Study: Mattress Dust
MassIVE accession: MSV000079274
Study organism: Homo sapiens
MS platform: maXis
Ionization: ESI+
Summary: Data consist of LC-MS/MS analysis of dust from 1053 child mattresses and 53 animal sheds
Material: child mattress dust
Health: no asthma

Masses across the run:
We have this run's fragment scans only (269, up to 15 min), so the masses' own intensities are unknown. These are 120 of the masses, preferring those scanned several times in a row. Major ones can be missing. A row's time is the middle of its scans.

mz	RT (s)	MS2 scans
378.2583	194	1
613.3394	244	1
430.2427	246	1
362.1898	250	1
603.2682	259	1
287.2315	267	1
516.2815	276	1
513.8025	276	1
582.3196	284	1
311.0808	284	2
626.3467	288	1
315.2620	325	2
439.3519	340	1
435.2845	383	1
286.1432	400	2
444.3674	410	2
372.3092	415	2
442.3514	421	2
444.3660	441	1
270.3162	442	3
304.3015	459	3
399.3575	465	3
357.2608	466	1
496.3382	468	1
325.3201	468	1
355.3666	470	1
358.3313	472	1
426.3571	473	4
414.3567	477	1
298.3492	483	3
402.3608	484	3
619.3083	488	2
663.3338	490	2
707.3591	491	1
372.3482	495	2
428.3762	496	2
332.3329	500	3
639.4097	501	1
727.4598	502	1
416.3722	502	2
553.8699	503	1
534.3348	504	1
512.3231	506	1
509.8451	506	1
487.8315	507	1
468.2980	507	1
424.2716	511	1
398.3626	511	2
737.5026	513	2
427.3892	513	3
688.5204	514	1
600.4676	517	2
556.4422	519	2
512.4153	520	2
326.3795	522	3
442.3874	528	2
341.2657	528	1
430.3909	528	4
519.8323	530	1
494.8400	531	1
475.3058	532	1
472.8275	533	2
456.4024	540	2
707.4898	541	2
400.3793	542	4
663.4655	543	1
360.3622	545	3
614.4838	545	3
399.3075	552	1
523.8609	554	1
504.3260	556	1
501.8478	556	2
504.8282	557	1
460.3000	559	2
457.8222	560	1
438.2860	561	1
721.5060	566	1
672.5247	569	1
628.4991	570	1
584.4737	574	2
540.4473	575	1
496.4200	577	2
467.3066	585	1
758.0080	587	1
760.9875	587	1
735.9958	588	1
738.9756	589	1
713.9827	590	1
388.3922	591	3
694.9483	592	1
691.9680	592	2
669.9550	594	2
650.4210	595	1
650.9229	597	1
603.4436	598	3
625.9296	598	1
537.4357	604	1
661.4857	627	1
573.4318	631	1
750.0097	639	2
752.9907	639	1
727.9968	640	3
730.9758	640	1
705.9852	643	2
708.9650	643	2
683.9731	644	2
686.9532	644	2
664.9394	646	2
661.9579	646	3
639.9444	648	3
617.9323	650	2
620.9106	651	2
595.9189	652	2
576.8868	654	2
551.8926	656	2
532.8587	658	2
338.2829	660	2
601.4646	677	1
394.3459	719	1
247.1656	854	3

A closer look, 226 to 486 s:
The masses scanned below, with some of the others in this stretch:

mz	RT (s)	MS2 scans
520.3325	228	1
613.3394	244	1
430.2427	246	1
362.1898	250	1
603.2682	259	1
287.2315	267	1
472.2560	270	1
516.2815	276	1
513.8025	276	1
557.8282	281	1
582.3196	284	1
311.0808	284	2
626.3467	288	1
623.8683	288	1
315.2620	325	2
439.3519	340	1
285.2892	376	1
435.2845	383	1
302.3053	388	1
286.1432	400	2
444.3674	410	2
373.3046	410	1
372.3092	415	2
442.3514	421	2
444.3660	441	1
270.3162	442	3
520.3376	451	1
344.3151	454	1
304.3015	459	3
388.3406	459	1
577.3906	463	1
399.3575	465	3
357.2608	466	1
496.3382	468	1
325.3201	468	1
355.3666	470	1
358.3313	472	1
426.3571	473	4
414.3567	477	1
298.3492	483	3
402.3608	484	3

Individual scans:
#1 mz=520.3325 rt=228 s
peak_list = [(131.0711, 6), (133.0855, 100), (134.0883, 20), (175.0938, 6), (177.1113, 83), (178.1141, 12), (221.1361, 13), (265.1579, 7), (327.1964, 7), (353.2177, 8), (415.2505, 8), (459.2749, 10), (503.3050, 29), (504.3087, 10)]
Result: [M+NH4]+ of C22H46O12, probably undecaethylene glycol, OCCOCCOCCOCCOCCOCCOCCOCCOCCOCCOCCO. Estimated probability 0.81. Class: Organooxygen compounds. This scan alone may not settle the call.
Peaks:
  131.0711 C6H11O3+
  221.1361 C10H21O5+
  265.1579 C19H21O+
  415.2505 C18H39O10+
  459.2749 C20H43O11+ (loss of C2H7NO)
  503.3050 C22H47O12+ (loss of NH3)
Candidates for C22H46O12 [M+NH4]+, with the chance of each:
  undecaethylene glycol, OCCOCCOCCOCCOCCOCCOCCOCCOCCOCCOCCO (81%)
  none of these (19%)

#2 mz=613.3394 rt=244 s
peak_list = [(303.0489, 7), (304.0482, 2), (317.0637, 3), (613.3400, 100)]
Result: Composition C26H54NaO14+; not identified further. This ion alone may not settle the call.

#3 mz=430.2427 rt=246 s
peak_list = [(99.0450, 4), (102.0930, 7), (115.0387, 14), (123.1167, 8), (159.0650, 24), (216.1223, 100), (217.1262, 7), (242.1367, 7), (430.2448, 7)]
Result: [M+H]+ of C21H35NO8, probably COC(=O)CCC(=O)OCCN1C(C)(C)CC(OC(=O)CCC(=O)OC)CC1(C)C. Estimated probability 0.78. Class: Carboxylic acids and derivatives.
Peaks:
  102.0930 C5H12NO+
  115.0387 C5H7O3+
  123.1167 C9H15+
  159.0650 C7H11O4+
  216.1223 C10H18NO4+
  242.1367 C12H20NO4+
  430.2448 precursor
Candidates for C21H35NO8 [M+H]+, with the chance of each:
  COC(=O)CCC(=O)OCCN1C(C)(C)CC(OC(=O)CCC(=O)OC)CC1(C)C (78%)
  none of these (22%)

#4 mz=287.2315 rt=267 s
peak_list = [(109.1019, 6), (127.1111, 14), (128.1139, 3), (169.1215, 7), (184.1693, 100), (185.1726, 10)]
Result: [M+H]+ of C15H30N2O3, probably carboxymethyl-dimethyl-[3-(octanoylamino)propyl]azanium, CCCCCCCC(=O)NCCC[N+](C)(C)CC(=O)[O-]. Estimated probability 0.82.
Peaks:
  109.1019 C8H13+
  127.1111 C8H15O+
  169.1215 C10H17O2+
  184.1693 C11H22NO+
Candidates for C15H30N2O3 [M+H]+, with the chance of each:
  carboxymethyl-dimethyl-[3-(octanoylamino)propyl]azanium, CCCCCCCC(=O)NCCC[N+](C)(C)CC(=O)[O-] (82%)
  none of these (18%)

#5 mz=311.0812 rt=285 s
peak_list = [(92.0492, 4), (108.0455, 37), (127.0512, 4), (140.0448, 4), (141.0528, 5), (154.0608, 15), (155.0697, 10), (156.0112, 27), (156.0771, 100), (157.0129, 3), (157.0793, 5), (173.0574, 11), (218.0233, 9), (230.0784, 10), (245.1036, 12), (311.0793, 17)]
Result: [M+H]+ of C12H14N4O4S, probably Sulfadimethoxine, COc1cc(NS(=O)(=O)c2ccc(N)cc2)nc(OC)n1. Estimated probability 0.78. Class: Benzene and substituted derivatives.
Peaks:
  92.0492 C6H6N+
  108.0455 C6H6NO+
  127.0512 C5H7N2O2+
  154.0608 C6H8N3O2+
  155.0697 C8H11O3+
  156.0112 C6H6NO2S+
  156.0771 C6H10N3O2+
  218.0233 C6H8N3O4S+ (loss of C6H7N)
  245.1036 C12H13N4O2+ (loss of H2O2S)
  311.0793 precursor
Candidates for C12H14N4O4S [M+H]+, with the chance of each:
  Sulfadimethoxine, COc1cc(NS(=O)(=O)c2ccc(N)cc2)nc(OC)n1 (78%)
  sulphamoprine, COc1cc(OC)nc(NS(=O)(=O)c2ccc(N)cc2)n1 (9%)
  Sulfadoxine, COc1ncnc(NS(=O)(=O)c2ccc(N)cc2)c1OC (5%)
  none of these (8%)

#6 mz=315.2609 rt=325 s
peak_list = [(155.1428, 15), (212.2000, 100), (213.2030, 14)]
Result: Tentatively 2-[3-(decanoylamino)propyl-dimethylazaniumyl]acetate, CCCCCCCCCC(=O)NCCC[N+](C)(C)CC(=O)[O-] (C17H34N2O3, [M+H]+). Estimated probability 0.54.
Peaks:
  155.1428 C10H19O+
  212.2000 C13H26NO+
Candidates for C17H34N2O3 [M+H]+, with the chance of each:
  2-[3-(decanoylamino)propyl-dimethylazaniumyl]acetate, CCCCCCCCCC(=O)NCCC[N+](C)(C)CC(=O)[O-] (54%)
  none of these (46%)

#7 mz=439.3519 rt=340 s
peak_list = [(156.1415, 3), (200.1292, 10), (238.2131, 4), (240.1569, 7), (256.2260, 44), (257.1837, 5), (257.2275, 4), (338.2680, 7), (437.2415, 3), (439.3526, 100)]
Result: Formula candidates: C25H47N2O4+, score 0.58. The first would be C25H46N2O4 as [M+H]+. If C25H47N2O4+: fragment formulas: 338.2680 C20H36NO3+, 257.1837 C13H25N2O3+, 256.2260 C15H30NO2+, 240.1569 C13H22NO3+, 200.1292 C10H18NO3+.

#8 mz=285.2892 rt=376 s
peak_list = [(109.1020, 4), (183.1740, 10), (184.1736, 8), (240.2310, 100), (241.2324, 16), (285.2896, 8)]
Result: [M+H]+ of C17H36N2O; probably N-[3-(Dimethylamino)propyl]dodecanamide, CCCCCCCCCCCC(=O)NCCCN(C)C or a near isomer. Estimated probability 0.90. Class: Fatty Acyls.
Peaks:
  183.1740 C12H23O+
  240.2310 C15H30NO+ (loss of C2H7N)
  285.2896 precursor

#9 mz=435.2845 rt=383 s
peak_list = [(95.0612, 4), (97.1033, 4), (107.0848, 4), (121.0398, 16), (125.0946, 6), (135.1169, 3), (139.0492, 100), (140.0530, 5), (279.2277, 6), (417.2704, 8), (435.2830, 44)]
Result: Ion C24H39N2O5+, likely [M+H]+ of C24H38N2O5; structure open. Estimated probability 0.83.
Peaks:
  107.0848 C8H11+
  121.0398 C6H5N2O+
  125.0946 C8H13O+
  139.0492 C6H7N2O2+
  279.2277 C13H31N2O4+
  417.2704 C24H37N2O4+ (loss of H2O)
  435.2830 precursor
Candidates for C24H38N2O5 [M+H]+, with the chance of each:
  O=C(O)CCCCCCCCCCCCCCCCC(=O)Nc1ncccc1C(=O)O (in silico) (11%)
  none of these (89%)

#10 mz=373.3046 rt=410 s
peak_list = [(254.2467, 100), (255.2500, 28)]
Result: Tentatively CCCCCCCCCCCCCC(=O)NCCN(CCO)CC(=O)O or a related isomer (C20H40N2O4, [M+H]+). Estimated probability 0.60. Class: Carboxylic acids and derivatives.
Peaks:
  254.2467 C16H32NO+

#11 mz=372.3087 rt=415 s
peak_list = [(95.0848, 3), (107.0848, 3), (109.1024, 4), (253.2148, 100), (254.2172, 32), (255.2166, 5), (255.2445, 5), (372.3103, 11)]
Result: Ion C21H42NO4+, likely [M]+ of C21H42NO4; structure open. This scan alone may not settle the call. Estimated probability 0.71.
Peaks:
  109.1024 C8H13+
  253.2148 C16H29O2+
  372.3103 precursor
Candidates for C21H42NO4 [M]+, with the chance of each:
  CCCCCCCCCCCC(CC(=O)OCC[N+](C)(C)C)OC(C)=O (in silico) (10%)
  none of these (90%)

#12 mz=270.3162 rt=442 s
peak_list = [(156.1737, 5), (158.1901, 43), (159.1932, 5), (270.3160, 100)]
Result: [M]+ of C18H40N, probably Dimethyldioctylammonium, CCCCCCCC[N+](C)(C)CCCCCCCC. Estimated probability 0.83. Class: Organonitrogen compounds.
Peaks:
  156.1737 C10H22N+
  158.1901 C10H24N+
  270.3160 precursor
Candidates for C18H40N [M]+, with the chance of each:
  Dimethyldioctylammonium, CCCCCCCC[N+](C)(C)CCCCCCCC (83%)
  none of these (17%)

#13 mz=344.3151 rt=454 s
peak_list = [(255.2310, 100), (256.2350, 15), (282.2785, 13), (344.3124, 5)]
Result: Tentative composition C20H42NO3+. Estimated probability 0.74.
Peaks:
  255.2310 C16H31O2+ (loss of C4H11NO)
  282.2785 C18H36NO+ (loss of C2H6O2)
  344.3124 precursor

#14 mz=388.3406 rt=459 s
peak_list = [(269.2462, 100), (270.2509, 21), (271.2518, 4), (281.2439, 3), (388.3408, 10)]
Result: Ion C22H46NO4+, likely [M]+ of C22H46NO4; structure open. Estimated probability 0.73.
Peaks:
  269.2462 C17H33O2+
  388.3408 precursor
Candidates for C22H46NO4 [M]+, with the chance of each:
  CCCCCCCCCCCCCCC(=O)OCC[N+](C)(CCO)CCO (in silico) (14%)
  CCCCCCCCCCCCCC(=O)OCCC[N+](C)(CCO)CCO (in silico) (3%)
  none of these (83%)

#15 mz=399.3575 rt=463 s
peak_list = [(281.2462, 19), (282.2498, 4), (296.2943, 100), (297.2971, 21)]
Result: [M+H]+ of C23H46N2O3; probably pendecamaine, CCCCCCCCCCCCCCCC(=O)NCCC[N+](C)(C)CC(=O)[O-] or a near isomer. Estimated probability 0.81. Class: Carboxylic acids and derivatives.
Peaks:
  281.2462 C18H33O2+
  296.2943 C19H38NO+

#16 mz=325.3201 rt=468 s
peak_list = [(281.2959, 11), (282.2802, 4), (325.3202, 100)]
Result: Composition C20H41N2O+; not identified further. This scan alone may not settle the call. Estimated probability 0.94.
Peaks:
  281.2959 C18H37N2+ (loss of C2H4O)
  282.2802 C18H36NO+ (loss of C2H5N)
  325.3202 precursor
Candidates, with the chance of each:
  1-(2-pentadecyl-2,4-dihydroimidazol-3-yl)ethanol, CCCCCCCCCCCCCCCC1N=CCN1C(C)O as [M+H]+ (16%)
  2-(2-pentadecyl-4,5-dihydroimidazol-1-yl)ethanol, CCCCCCCCCCCCCCCC1=NCCN1CCO as [M+H]+ (7%)
  CCCCCCCCCCCCCCC1=NCC[N+]1(C)CCO as [M]+ (6%)
  none of these (71%)

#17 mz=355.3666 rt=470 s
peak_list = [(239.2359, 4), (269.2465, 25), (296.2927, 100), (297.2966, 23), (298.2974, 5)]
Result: Tentatively 3-(hexadecanoylamino)propyl-trimethylazanium, CCCCCCCCCCCCCCCC(=O)NCCC[N+](C)(C)C or a related isomer (C22H47N2O, [M]+). Estimated probability 0.51. Class: Fatty Acyls.
Peaks:
  296.2927 C19H38NO+ (loss of C3H9N)

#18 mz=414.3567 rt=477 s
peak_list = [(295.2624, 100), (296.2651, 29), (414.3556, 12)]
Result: Tentative composition C24H48NO4+. Estimated probability 0.78.
Peaks:
  295.2624 C19H35O2+
  414.3556 precursor
Candidates for C24H48NO4 [M]+, with the chance of each:
  2-(3-acetyloxyheptadecanoyloxy)ethyl-trimethylazanium, CCCCCCCCCCCCCCC(CC(=O)OCC[N+](C)(C)C)OC(C)=O (12%)
  none of these (88%)

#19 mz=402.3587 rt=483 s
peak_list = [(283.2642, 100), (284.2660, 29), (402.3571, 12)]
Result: [M]+ of C23H48NO4; probably 2-hexadecanoyloxyethyl-bis(2-hydroxyethyl)-methylazanium, CCCCCCCCCCCCCCCC(=O)OCC[N+](C)(CCO)CCO or a near isomer. Estimated probability 0.70.
Peaks:
  283.2642 C18H35O2+
  402.3571 precursor

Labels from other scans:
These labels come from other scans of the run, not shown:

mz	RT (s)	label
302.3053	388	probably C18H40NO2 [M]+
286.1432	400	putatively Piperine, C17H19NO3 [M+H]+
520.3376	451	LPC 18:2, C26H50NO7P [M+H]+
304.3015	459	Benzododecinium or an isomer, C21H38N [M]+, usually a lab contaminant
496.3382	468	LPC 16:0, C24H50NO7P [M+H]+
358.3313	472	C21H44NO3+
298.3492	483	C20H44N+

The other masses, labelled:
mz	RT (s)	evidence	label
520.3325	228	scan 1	likely undecaethylene glycol, C22H46O12 [M+NH4]+, usually a lab contaminant
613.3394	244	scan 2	probably C26H54NaO14+
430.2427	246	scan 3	likely COC(=O)CCC(=O)OCCN1C(C)(C)CC(OC(=O)CCC(=O)OC)CC1(C)C, C21H35NO8 [M+H]+, usually a lab contaminant
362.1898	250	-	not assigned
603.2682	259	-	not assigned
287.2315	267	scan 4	likely carboxymethyl-dimethyl-[3-(octanoylamino)propyl]azanium, C15H30N2O3 [M+H]+, usually a lab contaminant
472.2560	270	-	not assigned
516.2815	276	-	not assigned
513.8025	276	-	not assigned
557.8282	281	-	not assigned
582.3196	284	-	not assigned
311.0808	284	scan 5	likely Sulfadimethoxine, C12H14N4O4S [M+H]+, often an added standard
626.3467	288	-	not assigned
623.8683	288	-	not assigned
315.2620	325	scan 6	tentatively 2-[3-(decanoylamino)propyl-dimethylazaniumyl]acetate, C17H34N2O3 [M+H]+, usually a lab contaminant
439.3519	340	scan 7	not assigned
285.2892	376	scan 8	likely N-[3-(Dimethylamino)propyl]dodecanamide or an isomer, C17H36N2O [M+H]+, usually a lab contaminant
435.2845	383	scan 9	probably C24H38N2O5 [M+H]+
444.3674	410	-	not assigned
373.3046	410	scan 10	tentatively CCCCCCCCCCCCCC(=O)NCCN(CCO)CC(=O)O or an isomer, C20H40N2O4 [M+H]+, usually a lab contaminant
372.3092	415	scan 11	probably C21H42NO4 [M]+
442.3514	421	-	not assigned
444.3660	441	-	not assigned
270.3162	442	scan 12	likely Dimethyldioctylammonium, C18H40N [M]+, usually a lab contaminant
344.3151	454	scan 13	tentatively C20H42NO3+
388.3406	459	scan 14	probably C22H46NO4 [M]+
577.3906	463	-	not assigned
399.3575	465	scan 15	likely pendecamaine or an isomer, C23H46N2O3 [M+H]+, usually a lab contaminant
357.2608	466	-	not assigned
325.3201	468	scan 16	probably C20H41N2O+
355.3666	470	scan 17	tentatively 3-(hexadecanoylamino)propyl-trimethylazanium or an isomer, C22H47N2O [M]+, usually a lab contaminant
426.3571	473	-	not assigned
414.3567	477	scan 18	tentatively C24H48NO4+
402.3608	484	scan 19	likely 2-hexadecanoyloxyethyl-bis(2-hydroxyethyl)-methylazanium or an isomer, C23H48NO4 [M]+, usually a lab contaminant